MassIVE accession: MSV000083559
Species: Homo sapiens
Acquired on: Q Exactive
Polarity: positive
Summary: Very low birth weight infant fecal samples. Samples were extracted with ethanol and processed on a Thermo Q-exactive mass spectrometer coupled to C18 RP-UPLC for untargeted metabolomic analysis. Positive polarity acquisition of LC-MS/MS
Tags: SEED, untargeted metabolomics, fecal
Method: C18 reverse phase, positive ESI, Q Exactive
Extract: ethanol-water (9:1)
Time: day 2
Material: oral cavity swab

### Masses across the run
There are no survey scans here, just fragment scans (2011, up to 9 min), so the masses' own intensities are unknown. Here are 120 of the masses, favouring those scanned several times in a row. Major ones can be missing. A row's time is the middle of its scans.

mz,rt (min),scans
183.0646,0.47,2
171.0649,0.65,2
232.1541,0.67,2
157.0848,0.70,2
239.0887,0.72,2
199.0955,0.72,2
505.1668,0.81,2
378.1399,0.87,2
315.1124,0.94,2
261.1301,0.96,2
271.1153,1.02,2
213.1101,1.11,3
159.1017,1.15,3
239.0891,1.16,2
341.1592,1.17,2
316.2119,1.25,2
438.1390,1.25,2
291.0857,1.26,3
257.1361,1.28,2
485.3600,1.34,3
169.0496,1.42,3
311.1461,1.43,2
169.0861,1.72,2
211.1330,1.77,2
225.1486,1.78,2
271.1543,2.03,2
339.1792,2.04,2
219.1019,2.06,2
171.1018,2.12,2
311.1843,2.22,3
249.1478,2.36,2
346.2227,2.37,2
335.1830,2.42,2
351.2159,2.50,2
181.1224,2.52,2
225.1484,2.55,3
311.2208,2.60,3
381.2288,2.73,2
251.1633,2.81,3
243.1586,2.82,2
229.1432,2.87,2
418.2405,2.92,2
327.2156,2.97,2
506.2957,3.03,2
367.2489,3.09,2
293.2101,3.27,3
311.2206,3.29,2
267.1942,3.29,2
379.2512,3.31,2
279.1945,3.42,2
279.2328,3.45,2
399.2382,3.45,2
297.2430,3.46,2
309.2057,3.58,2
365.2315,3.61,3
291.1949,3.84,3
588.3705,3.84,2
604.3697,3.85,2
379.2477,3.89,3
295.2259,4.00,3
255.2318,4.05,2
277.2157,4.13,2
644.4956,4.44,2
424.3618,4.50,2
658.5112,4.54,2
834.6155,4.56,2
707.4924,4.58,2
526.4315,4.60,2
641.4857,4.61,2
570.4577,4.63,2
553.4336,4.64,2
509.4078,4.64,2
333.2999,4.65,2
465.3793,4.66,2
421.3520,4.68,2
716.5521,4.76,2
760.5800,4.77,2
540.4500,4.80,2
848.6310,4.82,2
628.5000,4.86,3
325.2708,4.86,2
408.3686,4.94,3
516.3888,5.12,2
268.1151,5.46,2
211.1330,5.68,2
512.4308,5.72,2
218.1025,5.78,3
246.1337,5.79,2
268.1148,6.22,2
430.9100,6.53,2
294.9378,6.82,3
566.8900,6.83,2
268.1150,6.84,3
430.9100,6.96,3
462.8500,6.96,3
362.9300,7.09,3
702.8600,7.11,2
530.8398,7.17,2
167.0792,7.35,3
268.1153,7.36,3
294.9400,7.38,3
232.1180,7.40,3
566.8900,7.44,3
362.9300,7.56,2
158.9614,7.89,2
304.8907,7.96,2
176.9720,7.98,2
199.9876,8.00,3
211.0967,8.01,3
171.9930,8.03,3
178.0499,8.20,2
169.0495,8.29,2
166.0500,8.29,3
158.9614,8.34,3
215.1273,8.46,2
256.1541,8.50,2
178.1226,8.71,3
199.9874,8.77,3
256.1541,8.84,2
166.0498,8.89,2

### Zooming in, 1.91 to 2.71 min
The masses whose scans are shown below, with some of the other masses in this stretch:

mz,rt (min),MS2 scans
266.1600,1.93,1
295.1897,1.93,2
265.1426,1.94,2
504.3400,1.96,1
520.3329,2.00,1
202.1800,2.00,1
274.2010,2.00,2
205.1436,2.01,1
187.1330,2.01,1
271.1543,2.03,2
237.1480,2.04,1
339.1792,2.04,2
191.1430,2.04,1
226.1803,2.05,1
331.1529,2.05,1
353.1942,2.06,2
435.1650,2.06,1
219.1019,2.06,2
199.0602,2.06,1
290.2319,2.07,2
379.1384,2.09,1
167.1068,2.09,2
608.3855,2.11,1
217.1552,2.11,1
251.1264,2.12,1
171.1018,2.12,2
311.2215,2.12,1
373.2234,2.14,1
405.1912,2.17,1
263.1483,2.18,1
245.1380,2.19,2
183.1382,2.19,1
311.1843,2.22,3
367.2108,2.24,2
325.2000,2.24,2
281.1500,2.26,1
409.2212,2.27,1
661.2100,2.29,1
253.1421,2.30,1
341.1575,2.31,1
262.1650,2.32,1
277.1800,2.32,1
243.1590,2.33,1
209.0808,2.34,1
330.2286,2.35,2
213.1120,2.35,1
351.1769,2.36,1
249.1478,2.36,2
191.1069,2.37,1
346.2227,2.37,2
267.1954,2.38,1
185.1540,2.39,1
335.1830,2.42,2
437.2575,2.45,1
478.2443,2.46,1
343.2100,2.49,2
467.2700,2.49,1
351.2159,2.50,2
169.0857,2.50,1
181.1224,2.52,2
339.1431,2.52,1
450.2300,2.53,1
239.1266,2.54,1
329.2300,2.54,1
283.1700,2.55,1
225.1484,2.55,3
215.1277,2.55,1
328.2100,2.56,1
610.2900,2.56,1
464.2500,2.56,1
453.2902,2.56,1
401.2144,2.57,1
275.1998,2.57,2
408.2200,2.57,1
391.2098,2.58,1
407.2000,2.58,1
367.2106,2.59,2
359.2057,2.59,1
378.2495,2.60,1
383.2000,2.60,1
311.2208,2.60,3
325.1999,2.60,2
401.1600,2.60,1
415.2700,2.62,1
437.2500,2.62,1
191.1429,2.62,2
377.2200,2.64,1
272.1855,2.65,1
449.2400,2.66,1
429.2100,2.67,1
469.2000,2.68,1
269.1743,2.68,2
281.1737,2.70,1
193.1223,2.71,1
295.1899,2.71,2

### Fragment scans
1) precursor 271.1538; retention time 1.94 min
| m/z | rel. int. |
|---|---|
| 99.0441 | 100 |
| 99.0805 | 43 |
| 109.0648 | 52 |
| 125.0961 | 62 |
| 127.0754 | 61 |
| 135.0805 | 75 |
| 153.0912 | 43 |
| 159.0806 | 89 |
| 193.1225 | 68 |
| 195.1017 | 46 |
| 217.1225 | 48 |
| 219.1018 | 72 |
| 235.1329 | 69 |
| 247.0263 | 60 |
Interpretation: Composition C14H23O5+; not identified further. (p = 0.91).
Peaks:
  99.0441 C5H7O2+
  99.0805 C6H11O+
  109.0648 C7H9O+
  127.0754 C7H11O2+
  153.0912 C9H13O2+
  159.0806 C11H11O+
  193.1225 C12H17O2+
  195.1017 C11H15O3+
  217.1225 C14H17O2+
  219.1018 C13H15O3+
  235.1329 C14H19O3+

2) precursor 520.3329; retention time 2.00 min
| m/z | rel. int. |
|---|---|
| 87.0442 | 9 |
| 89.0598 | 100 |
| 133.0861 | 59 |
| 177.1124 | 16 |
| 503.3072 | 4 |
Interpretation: [M+NH4]+ of undecaethylene glycol (C22H46O12); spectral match. C(O)COCCOCCOCCOCCOCCOCCOCCOCCOCCOCCO. Class: Organic oxygen compounds > Organooxygen compounds.
Peaks:
  87.0442 C4H7O2+
  89.0598 C4H9O2+ from *CCOCCO
  133.0861 C6H13O3+ from *CCOCCOCCO
  177.1124 C8H17O4+ from *CCOCCOCCOCCO
  503.3072 C22H47O12+

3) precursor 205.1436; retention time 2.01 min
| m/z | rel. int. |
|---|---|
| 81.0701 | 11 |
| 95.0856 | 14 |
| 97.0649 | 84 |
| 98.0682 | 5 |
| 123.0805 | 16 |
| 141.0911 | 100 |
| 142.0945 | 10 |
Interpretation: C10H21O4+; most likely C10H20O4 as [M+H]+. No structure assigned. (p = 0.99).
Peaks:
  81.0701 C6H9+
  95.0856 C7H11+
  97.0649 C6H9O+
  141.0911 C8H13O2+

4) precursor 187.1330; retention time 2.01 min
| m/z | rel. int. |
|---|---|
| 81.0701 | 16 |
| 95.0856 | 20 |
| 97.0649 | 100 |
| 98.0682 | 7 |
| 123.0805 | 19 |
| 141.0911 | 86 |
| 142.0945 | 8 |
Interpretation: Comes out with scan 3, and the two masses fit one molecule, C10H20O4, as [M+H]+ there and [M+H-H2O]+ here. That would make the ion C10H19O3+.
Peaks:
  81.0701 C6H9+
  95.0856 C7H11+
  97.0649 C6H9O+
  141.0911 C8H13O2+
Possible structures for C10H18O3 [M+H]+ (probability):
  ethyl 3-(oxan-3-yl)propanoate, CCOC(=O)CCC1CCCOC1, p=0.09
  ethyl 2-(2-methyloxan-4-yl)acetate, CCOC(=O)CC1CCOC(C)C1, p=0.04
  something else, p=0.87

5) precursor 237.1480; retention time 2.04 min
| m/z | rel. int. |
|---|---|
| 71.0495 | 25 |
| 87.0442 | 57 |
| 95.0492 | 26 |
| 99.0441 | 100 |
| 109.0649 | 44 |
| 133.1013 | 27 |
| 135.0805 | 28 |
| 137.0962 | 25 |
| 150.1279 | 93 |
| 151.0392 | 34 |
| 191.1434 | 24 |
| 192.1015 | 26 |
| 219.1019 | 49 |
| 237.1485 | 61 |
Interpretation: C14H21O3+; most likely C14H20O3 as [M+H]+. No structure assigned. (p = 0.90).
Peaks:
  71.0495 C4H7O+
  87.0442 C4H7O2+
  95.0492 C6H7O+
  99.0441 C5H7O2+
  109.0649 C7H9O+
  133.1013 C10H13+
  137.0962 C9H13O+
  151.0392 C8H7O3+
  191.1434 C13H19O+
  237.1485 C14H21O3+ precursor

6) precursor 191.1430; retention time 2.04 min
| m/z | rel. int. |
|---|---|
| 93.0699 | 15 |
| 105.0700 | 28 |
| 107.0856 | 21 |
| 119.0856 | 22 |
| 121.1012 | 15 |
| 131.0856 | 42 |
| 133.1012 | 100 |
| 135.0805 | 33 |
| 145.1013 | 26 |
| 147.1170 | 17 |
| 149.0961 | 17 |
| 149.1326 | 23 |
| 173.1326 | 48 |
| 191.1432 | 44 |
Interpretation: Composition C13H19O+; not identified further. (p = 1.00).
Peaks:
  93.0699 C7H9+
  105.0700 C8H9+
  107.0856 C8H11+
  119.0856 C9H11+
  131.0856 C10H11+
  133.1012 C10H13+
  145.1013 C11H13+
  147.1170 C11H15+
  149.0961 C10H13O+
  149.1326 C11H17+
  173.1326 C13H17+
  191.1432 C13H19O+ precursor

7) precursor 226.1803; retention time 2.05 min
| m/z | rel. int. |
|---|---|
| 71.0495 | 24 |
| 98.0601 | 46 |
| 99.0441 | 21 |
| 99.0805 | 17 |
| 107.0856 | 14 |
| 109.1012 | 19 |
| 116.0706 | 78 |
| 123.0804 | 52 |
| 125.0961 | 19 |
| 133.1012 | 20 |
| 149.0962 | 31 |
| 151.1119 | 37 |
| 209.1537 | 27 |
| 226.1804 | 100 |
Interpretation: Composition C13H24NO2+; not identified further. (p = 0.96).
Peaks:
  71.0495 C4H7O+
  99.0441 C5H7O2+
  99.0805 C6H11O+
  107.0856 C8H11+
  109.1012 C8H13+
  133.1012 C10H13+
  149.0962 C10H13O+
  151.1119 C10H15O+
  209.1537 C13H21O2+
  226.1804 C13H24NO2+ precursor

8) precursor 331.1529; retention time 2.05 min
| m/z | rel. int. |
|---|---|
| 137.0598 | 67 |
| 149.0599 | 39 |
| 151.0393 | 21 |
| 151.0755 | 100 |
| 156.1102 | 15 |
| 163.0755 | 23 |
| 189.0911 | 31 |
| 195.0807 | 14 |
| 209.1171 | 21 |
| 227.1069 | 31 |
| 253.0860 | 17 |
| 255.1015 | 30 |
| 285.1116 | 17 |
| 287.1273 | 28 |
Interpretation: C19H23O5+; most likely C19H22O5 as [M+H]+. No structure assigned. (p = 0.94).
Peaks:
  137.0598 C8H9O2+
  149.0599 C9H9O2+
  151.0393 C8H7O3+
  151.0755 C9H11O2+
  163.0755 C10H11O2+
  189.0911 C12H13O2+
  195.0807 C14H11O+
  209.1171 C12H17O3+
  227.1069 C15H15O2+
  253.0860 C16H13O3+
  255.1015 C16H15O3+
  285.1116 C17H17O4+
  287.1273 C17H19O4+

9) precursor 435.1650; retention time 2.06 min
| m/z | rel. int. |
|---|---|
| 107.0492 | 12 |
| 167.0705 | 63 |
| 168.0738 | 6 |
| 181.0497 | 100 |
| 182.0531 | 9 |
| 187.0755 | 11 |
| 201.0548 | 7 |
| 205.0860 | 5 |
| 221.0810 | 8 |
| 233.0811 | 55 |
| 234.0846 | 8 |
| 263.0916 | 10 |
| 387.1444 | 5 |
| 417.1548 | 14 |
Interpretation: C22H27O9+; most likely C22H26O9 as [M+H]+. No structure assigned. (p = 0.99). Likely class: Furanoid lignans.
Peaks:
  107.0492 C7H7O+
  167.0705 C9H11O3+
  181.0497 C9H9O4+
  187.0755 C12H11O2+
  201.0548 C12H9O3+
  205.0860 C12H13O3+
  221.0810 C12H13O4+
  233.0811 C13H13O4+
  263.0916 C14H15O5+
  387.1444 C21H23O7+
  417.1548 C22H25O8+
Possible structures for C22H26O9 [M+H]+ (probability):
  Ciwujiatone, COc1cc(C(=O)C2COC(c3cc(OC)c(O)c(OC)c3)C2CO)cc(OC)c1O, p=0.45
  COc1cc(C2OCC3C2COC3(O)c2cc(OC)c(O)c(OC)c2)cc(OC)c1O (in silico), p=0.03
  something else, p=0.52

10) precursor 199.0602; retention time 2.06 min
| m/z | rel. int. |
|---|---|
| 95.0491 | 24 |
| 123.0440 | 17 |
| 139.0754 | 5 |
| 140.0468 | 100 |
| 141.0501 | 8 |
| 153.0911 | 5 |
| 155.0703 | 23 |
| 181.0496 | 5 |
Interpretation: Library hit: Syringic acid; C9H10O5; [M+H]+; COc1cc(C(=O)O)cc(OC)c1O. A positional isomer or stereoisomer could give the same spectrum. (Benzenoids / Benzene and substituted derivatives).
Peaks:
  95.0491 C6H7O+
  123.0440 C7H7O2+
  140.0468 C7H8O3+•
  155.0703 C8H11O3+
  181.0496 C9H9O4+

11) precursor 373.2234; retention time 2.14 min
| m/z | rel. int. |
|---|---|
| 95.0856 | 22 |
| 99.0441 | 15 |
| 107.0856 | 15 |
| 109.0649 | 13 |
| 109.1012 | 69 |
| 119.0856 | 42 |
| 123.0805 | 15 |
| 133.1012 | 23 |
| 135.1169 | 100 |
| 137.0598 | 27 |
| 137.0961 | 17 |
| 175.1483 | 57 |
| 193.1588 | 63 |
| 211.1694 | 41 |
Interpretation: Level 2: C19H32O7 | [M+H]+ | CC1=C(CCC(C)OC2OC(CO)C(O)C(O)C2O)C(C)(C)CC(=O)C1 No standard was run, so an isomer is possible.
Peaks:
  95.0856 C7H11+
  107.0856 C8H11+
  109.0649 C7H9O+
  109.1012 C8H13+
  119.0856 C9H11+
  133.1012 C10H13+
  135.1169 C10H15+
  137.0961 C9H13O+
  175.1483 C13H19+
  193.1588 C13H21O+
  211.1694 C13H23O2+

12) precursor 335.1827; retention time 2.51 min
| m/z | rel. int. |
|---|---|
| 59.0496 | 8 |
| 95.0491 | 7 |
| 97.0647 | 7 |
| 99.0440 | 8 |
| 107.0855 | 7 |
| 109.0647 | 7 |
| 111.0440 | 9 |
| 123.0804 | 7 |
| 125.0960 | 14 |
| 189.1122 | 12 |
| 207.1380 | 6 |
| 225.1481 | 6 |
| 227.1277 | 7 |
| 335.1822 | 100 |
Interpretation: C17H28NaO5+; most likely C17H28O5 as [M+Na]+. No structure assigned. A better scan would help confirm this. (p = 0.74).
Peaks:
  59.0496 C3H7O+
  95.0491 C6H7O+
  97.0647 C6H9O+
  99.0440 C5H7O2+
  107.0855 C8H11+
  109.0647 C7H9O+
  111.0440 C6H7O2+
  189.1122 C9H17O4+
  207.1380 C13H19O2+
  225.1481 C13H21O3+
  227.1277 C12H19O4+
  335.1822 C17H28NaO5+ precursor

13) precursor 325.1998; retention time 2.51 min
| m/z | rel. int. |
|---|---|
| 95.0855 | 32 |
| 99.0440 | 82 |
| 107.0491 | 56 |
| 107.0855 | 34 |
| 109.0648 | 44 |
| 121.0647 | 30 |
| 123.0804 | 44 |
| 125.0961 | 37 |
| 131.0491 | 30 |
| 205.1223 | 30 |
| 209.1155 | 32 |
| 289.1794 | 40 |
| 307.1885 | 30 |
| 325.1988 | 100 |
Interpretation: Composition C18H29O5+; not identified further. A better scan would help confirm this. (p = 0.91).
Peaks:
  95.0855 C7H11+
  99.0440 C5H7O2+
  107.0491 C7H7O+
  107.0855 C8H11+
  109.0648 C7H9O+
  121.0647 C8H9O+
  131.0491 C9H7O+
  205.1223 C13H17O2+
  289.1794 C18H25O3+
  307.1885 C18H27O4+
  325.1988 C18H29O5+ precursor

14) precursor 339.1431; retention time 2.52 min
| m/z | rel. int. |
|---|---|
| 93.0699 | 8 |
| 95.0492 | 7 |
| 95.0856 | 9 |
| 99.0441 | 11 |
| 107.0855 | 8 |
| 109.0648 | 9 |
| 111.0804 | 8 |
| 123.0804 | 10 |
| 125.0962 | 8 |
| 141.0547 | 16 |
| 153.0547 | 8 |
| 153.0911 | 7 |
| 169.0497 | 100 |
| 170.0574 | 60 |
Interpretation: C17H23O7+; most likely C17H22O7 as [M+H]+. No structure assigned. A better scan would help confirm this. (p = 0.76).
Peaks:
  93.0699 C7H9+
  95.0492 C6H7O+
  95.0856 C7H11+
  99.0441 C5H7O2+
  107.0855 C8H11+
  109.0648 C7H9O+
  111.0804 C7H11O+
  141.0547 C7H9O3+
  153.0547 C8H9O3+
  153.0911 C9H13O2+
  169.0497 C8H9O4+
  170.0574 C8H10O4+•

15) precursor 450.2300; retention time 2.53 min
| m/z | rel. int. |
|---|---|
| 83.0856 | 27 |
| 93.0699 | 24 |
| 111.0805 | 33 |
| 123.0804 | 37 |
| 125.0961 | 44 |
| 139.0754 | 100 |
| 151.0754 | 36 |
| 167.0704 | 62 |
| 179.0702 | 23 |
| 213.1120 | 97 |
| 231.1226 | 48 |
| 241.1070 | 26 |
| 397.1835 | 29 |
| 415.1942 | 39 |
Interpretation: Tentative formulas, best first: C24H36NO5S+ 0.36; C20H36NO10+ 0.10. Mass differences fit H2O + NH3 to 415.1942. Low-mass fragments fit 93.0699 C7H9+, 83.0856 C6H11+.

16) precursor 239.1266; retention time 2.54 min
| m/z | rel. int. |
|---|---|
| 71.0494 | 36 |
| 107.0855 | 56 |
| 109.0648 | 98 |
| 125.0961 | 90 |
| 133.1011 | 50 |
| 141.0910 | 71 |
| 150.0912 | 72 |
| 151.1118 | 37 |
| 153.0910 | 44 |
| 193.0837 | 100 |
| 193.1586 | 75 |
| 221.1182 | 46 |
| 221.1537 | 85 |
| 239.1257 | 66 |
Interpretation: Mass differences fit C2H6O to 193.0837, C5H8O4 to 107.0855. Low-mass fragments fit 133.1011 C10H13+, 107.0855 C8H11+.

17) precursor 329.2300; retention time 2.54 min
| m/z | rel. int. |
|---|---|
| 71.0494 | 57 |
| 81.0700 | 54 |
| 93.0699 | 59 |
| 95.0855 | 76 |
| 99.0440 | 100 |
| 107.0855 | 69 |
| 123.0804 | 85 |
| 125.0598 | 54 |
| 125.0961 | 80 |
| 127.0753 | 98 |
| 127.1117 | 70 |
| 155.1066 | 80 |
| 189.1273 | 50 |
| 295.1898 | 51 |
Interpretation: C18H33O5+; most likely C18H32O5 as [M+H]+. No structure assigned. (p = 0.74).
Peaks:
  71.0494 C4H7O+
  81.0700 C6H9+
  93.0699 C7H9+
  95.0855 C7H11+
  99.0440 C5H7O2+
  107.0855 C8H11+
  125.0598 C7H9O2+
  127.0753 C7H11O2+
  127.1117 C8H15O+
  155.1066 C9H15O2+
  295.1898 C17H27O4+

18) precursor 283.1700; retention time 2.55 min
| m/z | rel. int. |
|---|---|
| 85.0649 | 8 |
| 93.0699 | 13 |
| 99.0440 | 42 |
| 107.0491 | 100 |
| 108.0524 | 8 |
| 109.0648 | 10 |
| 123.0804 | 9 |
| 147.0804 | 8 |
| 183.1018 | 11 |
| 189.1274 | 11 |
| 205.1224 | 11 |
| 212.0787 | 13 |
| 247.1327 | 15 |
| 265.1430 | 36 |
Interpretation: Tentative composition C19H23O2+. (p = 0.58).
Peaks:
  85.0649 C5H9O+
  93.0699 C7H9+
  99.0440 C5H7O2+
  107.0491 C7H7O+
  109.0648 C7H9O+
  147.0804 C10H11O+
  189.1274 C13H17O+
  205.1224 C13H17O2+

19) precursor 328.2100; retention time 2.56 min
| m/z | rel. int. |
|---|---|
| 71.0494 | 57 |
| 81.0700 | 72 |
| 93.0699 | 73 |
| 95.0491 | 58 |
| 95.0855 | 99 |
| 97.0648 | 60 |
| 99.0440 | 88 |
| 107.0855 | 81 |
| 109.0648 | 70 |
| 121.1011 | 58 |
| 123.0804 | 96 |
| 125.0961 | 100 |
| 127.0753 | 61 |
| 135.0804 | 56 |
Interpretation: Tentative composition C17H30NO5+. A better scan would help confirm this. (p = 0.85).
Peaks:
  71.0494 C4H7O+
  81.0700 C6H9+
  93.0699 C7H9+
  95.0491 C6H7O+
  95.0855 C7H11+
  97.0648 C6H9O+
  99.0440 C5H7O2+
  107.0855 C8H11+
  109.0648 C7H9O+
  127.0753 C7H11O2+

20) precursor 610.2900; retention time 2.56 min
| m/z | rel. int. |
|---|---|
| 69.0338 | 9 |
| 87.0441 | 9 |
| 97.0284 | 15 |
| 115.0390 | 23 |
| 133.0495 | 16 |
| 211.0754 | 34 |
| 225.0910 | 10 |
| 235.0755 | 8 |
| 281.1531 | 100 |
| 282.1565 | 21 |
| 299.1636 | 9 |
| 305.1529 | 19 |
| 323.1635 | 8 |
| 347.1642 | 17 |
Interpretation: Tentatively Aceroside III, OCC1(O)COC(OCC2OC(OC3CCCCc4ccc(O)c(c4)Oc4ccc(cc4)CC3)C(O)C(O)C2O)C1O or a related isomer (C30H40O12, [M+NH4]+). (p = 0.52).
Peaks:
  69.0338 C4H5O+
  87.0441 C4H7O2+
  97.0284 C5H5O2+
  115.0390 C5H7O3+
  133.0495 C5H9O4+
  211.0754 C14H11O2+
  225.0910 C15H13O2+
  235.0755 C16H11O2+
  281.1531 C19H21O2+
  299.1636 C19H23O3+
  305.1529 C21H21O2+
  323.1635 C21H23O3+
Possible structures for C30H40O12 [M+NH4]+ (probability):
  Aceroside III, OCC1(O)COC(OCC2OC(OC3CCCCc4ccc(O)c(c4)Oc4ccc(cc4)CC3)C(O)C(O)C2O)C1O, p=0.34
  OCC1(O)COC(OCC2OC(OC3CCCCc4ccc(O)c(c4)Oc4cccc(c4)CC3)C(O)C(O)C2O)C1O, p=0.13
  something else, p=0.53

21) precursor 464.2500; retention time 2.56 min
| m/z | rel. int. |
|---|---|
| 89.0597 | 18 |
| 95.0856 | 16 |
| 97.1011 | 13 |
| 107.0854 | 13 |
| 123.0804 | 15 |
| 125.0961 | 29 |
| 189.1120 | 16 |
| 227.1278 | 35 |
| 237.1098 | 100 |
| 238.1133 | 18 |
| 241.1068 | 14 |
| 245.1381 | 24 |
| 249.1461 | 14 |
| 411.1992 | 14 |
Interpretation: C21H38NO10+; most likely C21H34O10 as [M+NH4]+. No structure assigned. (p = 0.90).
Peaks:
  89.0597 C4H9O2+
  95.0856 C7H11+
  97.1011 C7H13+
  107.0854 C8H11+
  189.1120 C9H17O4+
  227.1278 C12H19O4+
  241.1068 C12H17O5+
  245.1381 C12H21O5+
  411.1992 C21H31O8+

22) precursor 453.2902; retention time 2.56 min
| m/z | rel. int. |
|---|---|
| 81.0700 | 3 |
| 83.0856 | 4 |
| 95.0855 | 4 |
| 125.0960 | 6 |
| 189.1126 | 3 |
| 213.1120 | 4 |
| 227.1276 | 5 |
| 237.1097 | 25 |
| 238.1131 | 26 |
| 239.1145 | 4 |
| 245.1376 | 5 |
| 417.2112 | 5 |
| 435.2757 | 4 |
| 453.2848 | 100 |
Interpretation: Tentative formulas, best first: C23H41N4O3S+ 0.17. Low-mass fragments fit 95.0855 C7H11+, 83.0856 C6H11+, 81.0700 C6H9+.

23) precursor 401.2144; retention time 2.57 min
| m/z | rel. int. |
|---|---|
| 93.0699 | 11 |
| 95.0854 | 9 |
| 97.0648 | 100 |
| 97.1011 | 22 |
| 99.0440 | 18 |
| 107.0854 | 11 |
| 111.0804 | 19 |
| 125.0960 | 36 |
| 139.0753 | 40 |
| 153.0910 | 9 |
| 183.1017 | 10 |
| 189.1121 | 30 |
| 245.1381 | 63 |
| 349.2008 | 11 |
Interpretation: Tentative composition C16H29N6O6+. This spectrum alone may not be enough to confirm it. (p = 0.64).
Peaks:
  93.0699 C7H9+
  95.0854 C7H11+
  97.0648 C6H9O+
  97.1011 C7H13+
  99.0440 C5H7O2+
  107.0854 C8H11+
  111.0804 C7H11O+
  139.0753 C8H11O2+
  153.0910 C9H13O2+
  183.1017 C10H15O3+
  189.1121 C9H17O4+

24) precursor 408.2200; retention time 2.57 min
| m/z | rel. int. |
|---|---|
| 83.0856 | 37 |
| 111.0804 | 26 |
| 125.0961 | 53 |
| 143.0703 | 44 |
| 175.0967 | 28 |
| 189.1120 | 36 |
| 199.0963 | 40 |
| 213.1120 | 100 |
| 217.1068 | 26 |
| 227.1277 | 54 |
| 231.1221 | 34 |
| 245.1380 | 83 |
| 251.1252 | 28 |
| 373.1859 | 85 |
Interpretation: C18H34NO9+; most likely C18H30O9 as [M+NH4]+. No structure assigned. (p = 0.80).
Peaks:
  83.0856 C6H11+
  111.0804 C7H11O+
  143.0703 C7H11O3+
  175.0967 C8H15O4+
  189.1120 C9H17O4+
  199.0963 C10H15O4+
  213.1120 C11H17O4+
  217.1068 C10H17O5+
  227.1277 C12H19O4+
  231.1221 C11H19O5+
  245.1380 C12H21O5+
  373.1859 C18H29O8+

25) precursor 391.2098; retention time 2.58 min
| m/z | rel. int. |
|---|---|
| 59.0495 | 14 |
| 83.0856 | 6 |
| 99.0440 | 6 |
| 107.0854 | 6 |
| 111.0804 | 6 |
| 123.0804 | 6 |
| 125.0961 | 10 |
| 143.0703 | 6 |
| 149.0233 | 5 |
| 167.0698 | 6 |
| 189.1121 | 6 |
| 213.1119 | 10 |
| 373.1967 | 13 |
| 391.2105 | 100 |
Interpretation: Tentative composition C22H31O6+. A better scan would help confirm this. (p = 0.70).
Peaks:
  59.0495 C3H7O+
  83.0856 C6H11+
  99.0440 C5H7O2+
  107.0854 C8H11+
  111.0804 C7H11O+
  143.0703 C7H11O3+
  149.0233 C8H5O3+
  167.0698 C9H11O3+
  189.1121 C9H17O4+
  213.1119 C11H17O4+
  391.2105 C22H31O6+ precursor

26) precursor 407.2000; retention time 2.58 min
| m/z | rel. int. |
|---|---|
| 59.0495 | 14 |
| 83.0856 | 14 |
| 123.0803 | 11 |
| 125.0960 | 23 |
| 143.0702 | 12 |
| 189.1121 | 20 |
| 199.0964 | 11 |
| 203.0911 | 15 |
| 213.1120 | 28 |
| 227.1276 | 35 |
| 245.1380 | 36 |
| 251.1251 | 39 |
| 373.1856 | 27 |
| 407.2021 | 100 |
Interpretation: Tentative formulas, best first: C17H31N2O9+ 0.21. Low-mass fragments fit 83.0856 C6H11+, 59.0495 C3H7O+.

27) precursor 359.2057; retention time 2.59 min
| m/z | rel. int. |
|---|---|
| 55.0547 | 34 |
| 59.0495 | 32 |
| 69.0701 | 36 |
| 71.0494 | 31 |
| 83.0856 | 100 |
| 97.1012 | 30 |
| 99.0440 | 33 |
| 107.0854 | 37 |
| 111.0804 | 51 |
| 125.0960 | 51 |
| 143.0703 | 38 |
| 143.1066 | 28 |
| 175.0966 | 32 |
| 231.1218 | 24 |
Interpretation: C18H31O7+; most likely C18H30O7 as [M+H]+. No structure assigned. (p = 0.79).
Peaks:
  55.0547 C4H7+
  59.0495 C3H7O+
  69.0701 C5H9+
  71.0494 C4H7O+
  83.0856 C6H11+
  97.1012 C7H13+
  99.0440 C5H7O2+
  107.0854 C8H11+
  111.0804 C7H11O+
  143.0703 C7H11O3+
  143.1066 C8H15O2+
  175.0966 C8H15O4+
  231.1218 C11H19O5+

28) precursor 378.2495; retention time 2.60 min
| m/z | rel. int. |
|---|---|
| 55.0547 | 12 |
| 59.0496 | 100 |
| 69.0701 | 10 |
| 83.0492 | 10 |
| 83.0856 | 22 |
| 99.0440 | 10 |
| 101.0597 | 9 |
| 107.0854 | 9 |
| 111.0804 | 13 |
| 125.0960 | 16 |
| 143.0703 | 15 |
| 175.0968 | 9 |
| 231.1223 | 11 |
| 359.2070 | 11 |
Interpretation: C18H36NO7+; most likely C18H32O7 as [M+NH4]+. No structure assigned. (p = 0.87).
Peaks:
  55.0547 C4H7+
  59.0496 C3H7O+
  69.0701 C5H9+
  83.0492 C5H7O+
  83.0856 C6H11+
  99.0440 C5H7O2+
  101.0597 C5H9O2+
  107.0854 C8H11+
  111.0804 C7H11O+
  143.0703 C7H11O3+
  175.0968 C8H15O4+
  231.1223 C11H19O5+

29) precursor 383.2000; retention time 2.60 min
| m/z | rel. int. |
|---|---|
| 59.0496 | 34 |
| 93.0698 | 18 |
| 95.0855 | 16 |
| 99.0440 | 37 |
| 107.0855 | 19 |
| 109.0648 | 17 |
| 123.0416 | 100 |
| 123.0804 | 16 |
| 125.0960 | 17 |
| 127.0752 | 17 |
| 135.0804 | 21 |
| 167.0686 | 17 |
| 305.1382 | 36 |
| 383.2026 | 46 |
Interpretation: Low-mass fragments fit 107.0855 C8H11+, 95.0855 C7H11+, 93.0698 C7H9+, 59.0496 C3H7O+.

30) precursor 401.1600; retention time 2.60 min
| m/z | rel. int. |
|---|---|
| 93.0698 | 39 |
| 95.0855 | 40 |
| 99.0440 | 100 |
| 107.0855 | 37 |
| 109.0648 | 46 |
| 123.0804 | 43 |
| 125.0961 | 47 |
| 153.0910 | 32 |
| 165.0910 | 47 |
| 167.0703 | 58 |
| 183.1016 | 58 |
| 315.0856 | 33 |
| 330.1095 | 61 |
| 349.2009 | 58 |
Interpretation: C22H25O7+; most likely C22H24O7 as [M+H]+. No structure assigned. (p = 0.74).
Peaks:
  93.0698 C7H9+
  95.0855 C7H11+
  99.0440 C5H7O2+
  107.0855 C8H11+
  109.0648 C7H9O+
  153.0910 C9H13O2+
  165.0910 C10H13O2+
  167.0703 C9H11O3+
  183.1016 C10H15O3+
  315.0856 C17H15O6+
  330.1095 C18H18O6+•

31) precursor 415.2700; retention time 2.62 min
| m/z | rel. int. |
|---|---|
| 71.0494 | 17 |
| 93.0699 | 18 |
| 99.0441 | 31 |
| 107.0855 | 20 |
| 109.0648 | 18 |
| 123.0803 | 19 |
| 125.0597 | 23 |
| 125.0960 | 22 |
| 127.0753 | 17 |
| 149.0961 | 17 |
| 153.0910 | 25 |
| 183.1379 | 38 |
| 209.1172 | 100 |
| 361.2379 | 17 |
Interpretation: Tentative formulas, best first: C22H39O7+ 0.50; C23H35N4O3+ 0.09. Mass differences fit 3 H2O to 361.2379. Low-mass fragments fit 107.0855 C8H11+, 93.0699 C7H9+.

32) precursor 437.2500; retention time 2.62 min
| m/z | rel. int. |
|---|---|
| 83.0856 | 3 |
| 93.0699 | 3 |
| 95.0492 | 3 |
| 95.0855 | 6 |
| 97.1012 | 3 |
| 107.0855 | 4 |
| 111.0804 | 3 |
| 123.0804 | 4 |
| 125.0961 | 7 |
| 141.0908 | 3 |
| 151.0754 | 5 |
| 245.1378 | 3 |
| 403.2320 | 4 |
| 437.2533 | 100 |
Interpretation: Tentative formulas, best first: C24H37O7+ 0.23. Low-mass fragments fit 107.0855 C8H11+, 97.1012 C7H13+, 95.0855 C7H11+, 93.0699 C7H9+, 83.0856 C6H11+.

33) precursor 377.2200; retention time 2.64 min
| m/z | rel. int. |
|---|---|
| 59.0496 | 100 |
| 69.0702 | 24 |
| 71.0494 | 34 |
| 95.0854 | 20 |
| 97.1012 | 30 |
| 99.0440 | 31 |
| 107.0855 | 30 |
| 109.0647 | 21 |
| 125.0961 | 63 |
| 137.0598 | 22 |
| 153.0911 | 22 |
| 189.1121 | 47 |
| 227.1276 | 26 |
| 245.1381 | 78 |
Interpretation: Tentative composition C18H33O8+.
Peaks:
  59.0496 C3H7O+
  69.0702 C5H9+
  71.0494 C4H7O+
  95.0854 C7H11+
  97.1012 C7H13+
  99.0440 C5H7O2+
  107.0855 C8H11+
  109.0647 C7H9O+
  137.0598 C8H9O2+
  153.0911 C9H13O2+
  189.1121 C9H17O4+
  227.1276 C12H19O4+
  245.1381 C12H21O5+

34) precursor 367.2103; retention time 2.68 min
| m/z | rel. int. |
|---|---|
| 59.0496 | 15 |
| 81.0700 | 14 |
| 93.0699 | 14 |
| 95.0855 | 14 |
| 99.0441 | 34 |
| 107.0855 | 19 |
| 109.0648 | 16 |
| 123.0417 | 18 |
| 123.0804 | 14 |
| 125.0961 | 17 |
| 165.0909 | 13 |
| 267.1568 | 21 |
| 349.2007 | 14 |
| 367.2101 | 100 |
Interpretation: C20H31O6+; most likely C20H30O6 as [M+H]+. No structure assigned. A better scan would help confirm this. (p = 0.77).
Peaks:
  59.0496 C3H7O+
  81.0700 C6H9+
  93.0699 C7H9+
  95.0855 C7H11+
  99.0441 C5H7O2+
  107.0855 C8H11+
  109.0648 C7H9O+
  165.0909 C10H13O2+
  349.2007 C20H29O5+
  367.2101 C20H31O6+ precursor

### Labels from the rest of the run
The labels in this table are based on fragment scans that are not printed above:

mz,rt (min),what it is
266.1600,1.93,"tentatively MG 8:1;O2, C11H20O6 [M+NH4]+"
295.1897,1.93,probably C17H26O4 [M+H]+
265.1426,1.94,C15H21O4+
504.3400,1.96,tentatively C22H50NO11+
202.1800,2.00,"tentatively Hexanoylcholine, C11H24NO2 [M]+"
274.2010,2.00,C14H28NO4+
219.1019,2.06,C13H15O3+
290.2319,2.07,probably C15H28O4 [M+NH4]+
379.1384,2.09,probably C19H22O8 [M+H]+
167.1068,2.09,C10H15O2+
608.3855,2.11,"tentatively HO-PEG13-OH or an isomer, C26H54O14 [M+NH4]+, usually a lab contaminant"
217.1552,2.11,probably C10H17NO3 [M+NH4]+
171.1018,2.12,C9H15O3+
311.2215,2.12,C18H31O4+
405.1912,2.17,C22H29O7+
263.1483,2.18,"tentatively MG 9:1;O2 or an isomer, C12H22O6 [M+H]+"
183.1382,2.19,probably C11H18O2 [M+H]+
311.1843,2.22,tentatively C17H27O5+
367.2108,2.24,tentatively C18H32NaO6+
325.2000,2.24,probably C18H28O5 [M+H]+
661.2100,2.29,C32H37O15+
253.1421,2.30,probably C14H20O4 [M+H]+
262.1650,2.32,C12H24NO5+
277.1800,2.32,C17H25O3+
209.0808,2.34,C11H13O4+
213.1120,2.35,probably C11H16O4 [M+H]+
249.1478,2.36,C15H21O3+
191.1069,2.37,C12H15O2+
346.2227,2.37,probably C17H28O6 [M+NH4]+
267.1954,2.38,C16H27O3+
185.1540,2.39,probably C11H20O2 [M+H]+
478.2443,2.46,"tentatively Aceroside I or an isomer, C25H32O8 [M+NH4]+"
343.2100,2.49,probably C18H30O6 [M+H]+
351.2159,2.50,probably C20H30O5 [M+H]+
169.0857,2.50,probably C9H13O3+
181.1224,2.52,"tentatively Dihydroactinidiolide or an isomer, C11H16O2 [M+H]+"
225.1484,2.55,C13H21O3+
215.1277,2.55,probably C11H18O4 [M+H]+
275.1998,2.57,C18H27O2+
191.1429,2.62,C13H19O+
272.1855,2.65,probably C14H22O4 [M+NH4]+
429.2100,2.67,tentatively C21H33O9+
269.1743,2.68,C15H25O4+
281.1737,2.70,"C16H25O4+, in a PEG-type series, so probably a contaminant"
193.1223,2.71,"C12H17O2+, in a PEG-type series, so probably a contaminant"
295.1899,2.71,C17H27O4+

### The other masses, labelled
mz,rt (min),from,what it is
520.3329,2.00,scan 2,"putatively undecaethylene glycol, C22H46O12 [M+NH4]+, usually a lab contaminant"
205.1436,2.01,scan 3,probably C10H20O4 [M+H]+
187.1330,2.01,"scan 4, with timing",probably [M+H-H2O]+ of the molecule that gives 205.1436 (C10H20O4)
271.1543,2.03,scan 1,C14H23O5+
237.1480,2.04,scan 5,probably C14H20O3 [M+H]+
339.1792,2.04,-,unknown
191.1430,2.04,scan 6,C13H19O+
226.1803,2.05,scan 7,C13H24NO2+
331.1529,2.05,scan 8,probably C19H22O5 [M+H]+
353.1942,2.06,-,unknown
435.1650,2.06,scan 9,probably C22H26O9 [M+H]+
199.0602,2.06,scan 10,"putatively Syringic acid, C9H10O5 [M+H]+"
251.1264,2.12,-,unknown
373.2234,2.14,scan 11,"putatively CC1=C(CCC(C)OC2OC(CO)C(O)C(O)C2O)C(C)(C)CC(=O)C1 or an isomer, C19H32O7 [M+H]+"
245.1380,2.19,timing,probably [M+H-H2O]+ of the molecule that gives 263.1483 (tentatively MG 9:1;O2 or an isomer)
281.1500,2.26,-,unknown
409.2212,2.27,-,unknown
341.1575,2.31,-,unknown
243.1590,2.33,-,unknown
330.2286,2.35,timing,probably [M+NH4]+ of the molecule that gives 335.1830 (C17H28O5)
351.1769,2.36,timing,probably [M+Na]+ of the molecule that gives 346.2227 (C17H28O6)
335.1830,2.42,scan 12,probably C17H28O5 [M+Na]+
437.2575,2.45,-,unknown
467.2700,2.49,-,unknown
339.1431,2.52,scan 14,probably C17H22O7 [M+H]+
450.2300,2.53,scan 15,unknown
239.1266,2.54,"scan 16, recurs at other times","unknown (perhaps background, or a peak's tail)"
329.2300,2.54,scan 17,probably C18H32O5 [M+H]+
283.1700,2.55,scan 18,tentatively C19H23O2+
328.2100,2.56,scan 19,tentatively C17H30NO5+
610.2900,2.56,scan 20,"tentatively Aceroside III or an isomer, C30H40O12 [M+NH4]+"
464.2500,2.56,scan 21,probably C21H34O10 [M+NH4]+
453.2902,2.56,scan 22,unknown
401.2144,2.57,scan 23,tentatively C16H29N6O6+
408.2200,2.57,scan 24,probably C18H30O9 [M+NH4]+
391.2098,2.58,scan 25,tentatively C22H31O6+
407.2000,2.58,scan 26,unknown
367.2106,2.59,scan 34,probably C20H30O6 [M+H]+
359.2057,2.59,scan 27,probably C18H30O7 [M+H]+
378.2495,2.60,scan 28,probably C18H32O7 [M+NH4]+
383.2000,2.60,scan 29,unknown
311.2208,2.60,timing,probably [M+H-H2O]+ of the molecule that gives 329.2300 (C18H32O5)
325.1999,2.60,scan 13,"probably C18H29O5+, in a PEG-type series, so probably a contaminant"
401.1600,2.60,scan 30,probably C22H24O7 [M+H]+
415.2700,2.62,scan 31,unknown
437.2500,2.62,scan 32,unknown
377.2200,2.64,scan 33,tentatively C18H33O8+
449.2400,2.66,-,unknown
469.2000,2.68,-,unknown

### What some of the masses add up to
- At 2.01 min, 2 masses probably come from one molecule, C10H20O4: 205.1436 [M+H]+ and 187.1330 [M+H-H2O]+.
- At 2.18 min, 2 masses probably come from one molecule, tentatively MG 9:1;O2 or an isomer (C12H22O6): 263.1483 [M+H]+ and 245.1380 [M+H-H2O]+.
- At 2.37 min, 2 masses probably come from one molecule, C17H28O6: 346.2227 [M+NH4]+ and 351.1769 [M+Na]+.
- At 2.42 min, 2 masses probably come from one molecule, C17H28O5: 335.1830 [M+Na]+ and 330.2286 [M+NH4]+.
- At 2.54 min, 2 masses probably come from one molecule, C18H32O5: 329.2300 [M+H]+ and 311.2208 [M+H-H2O]+.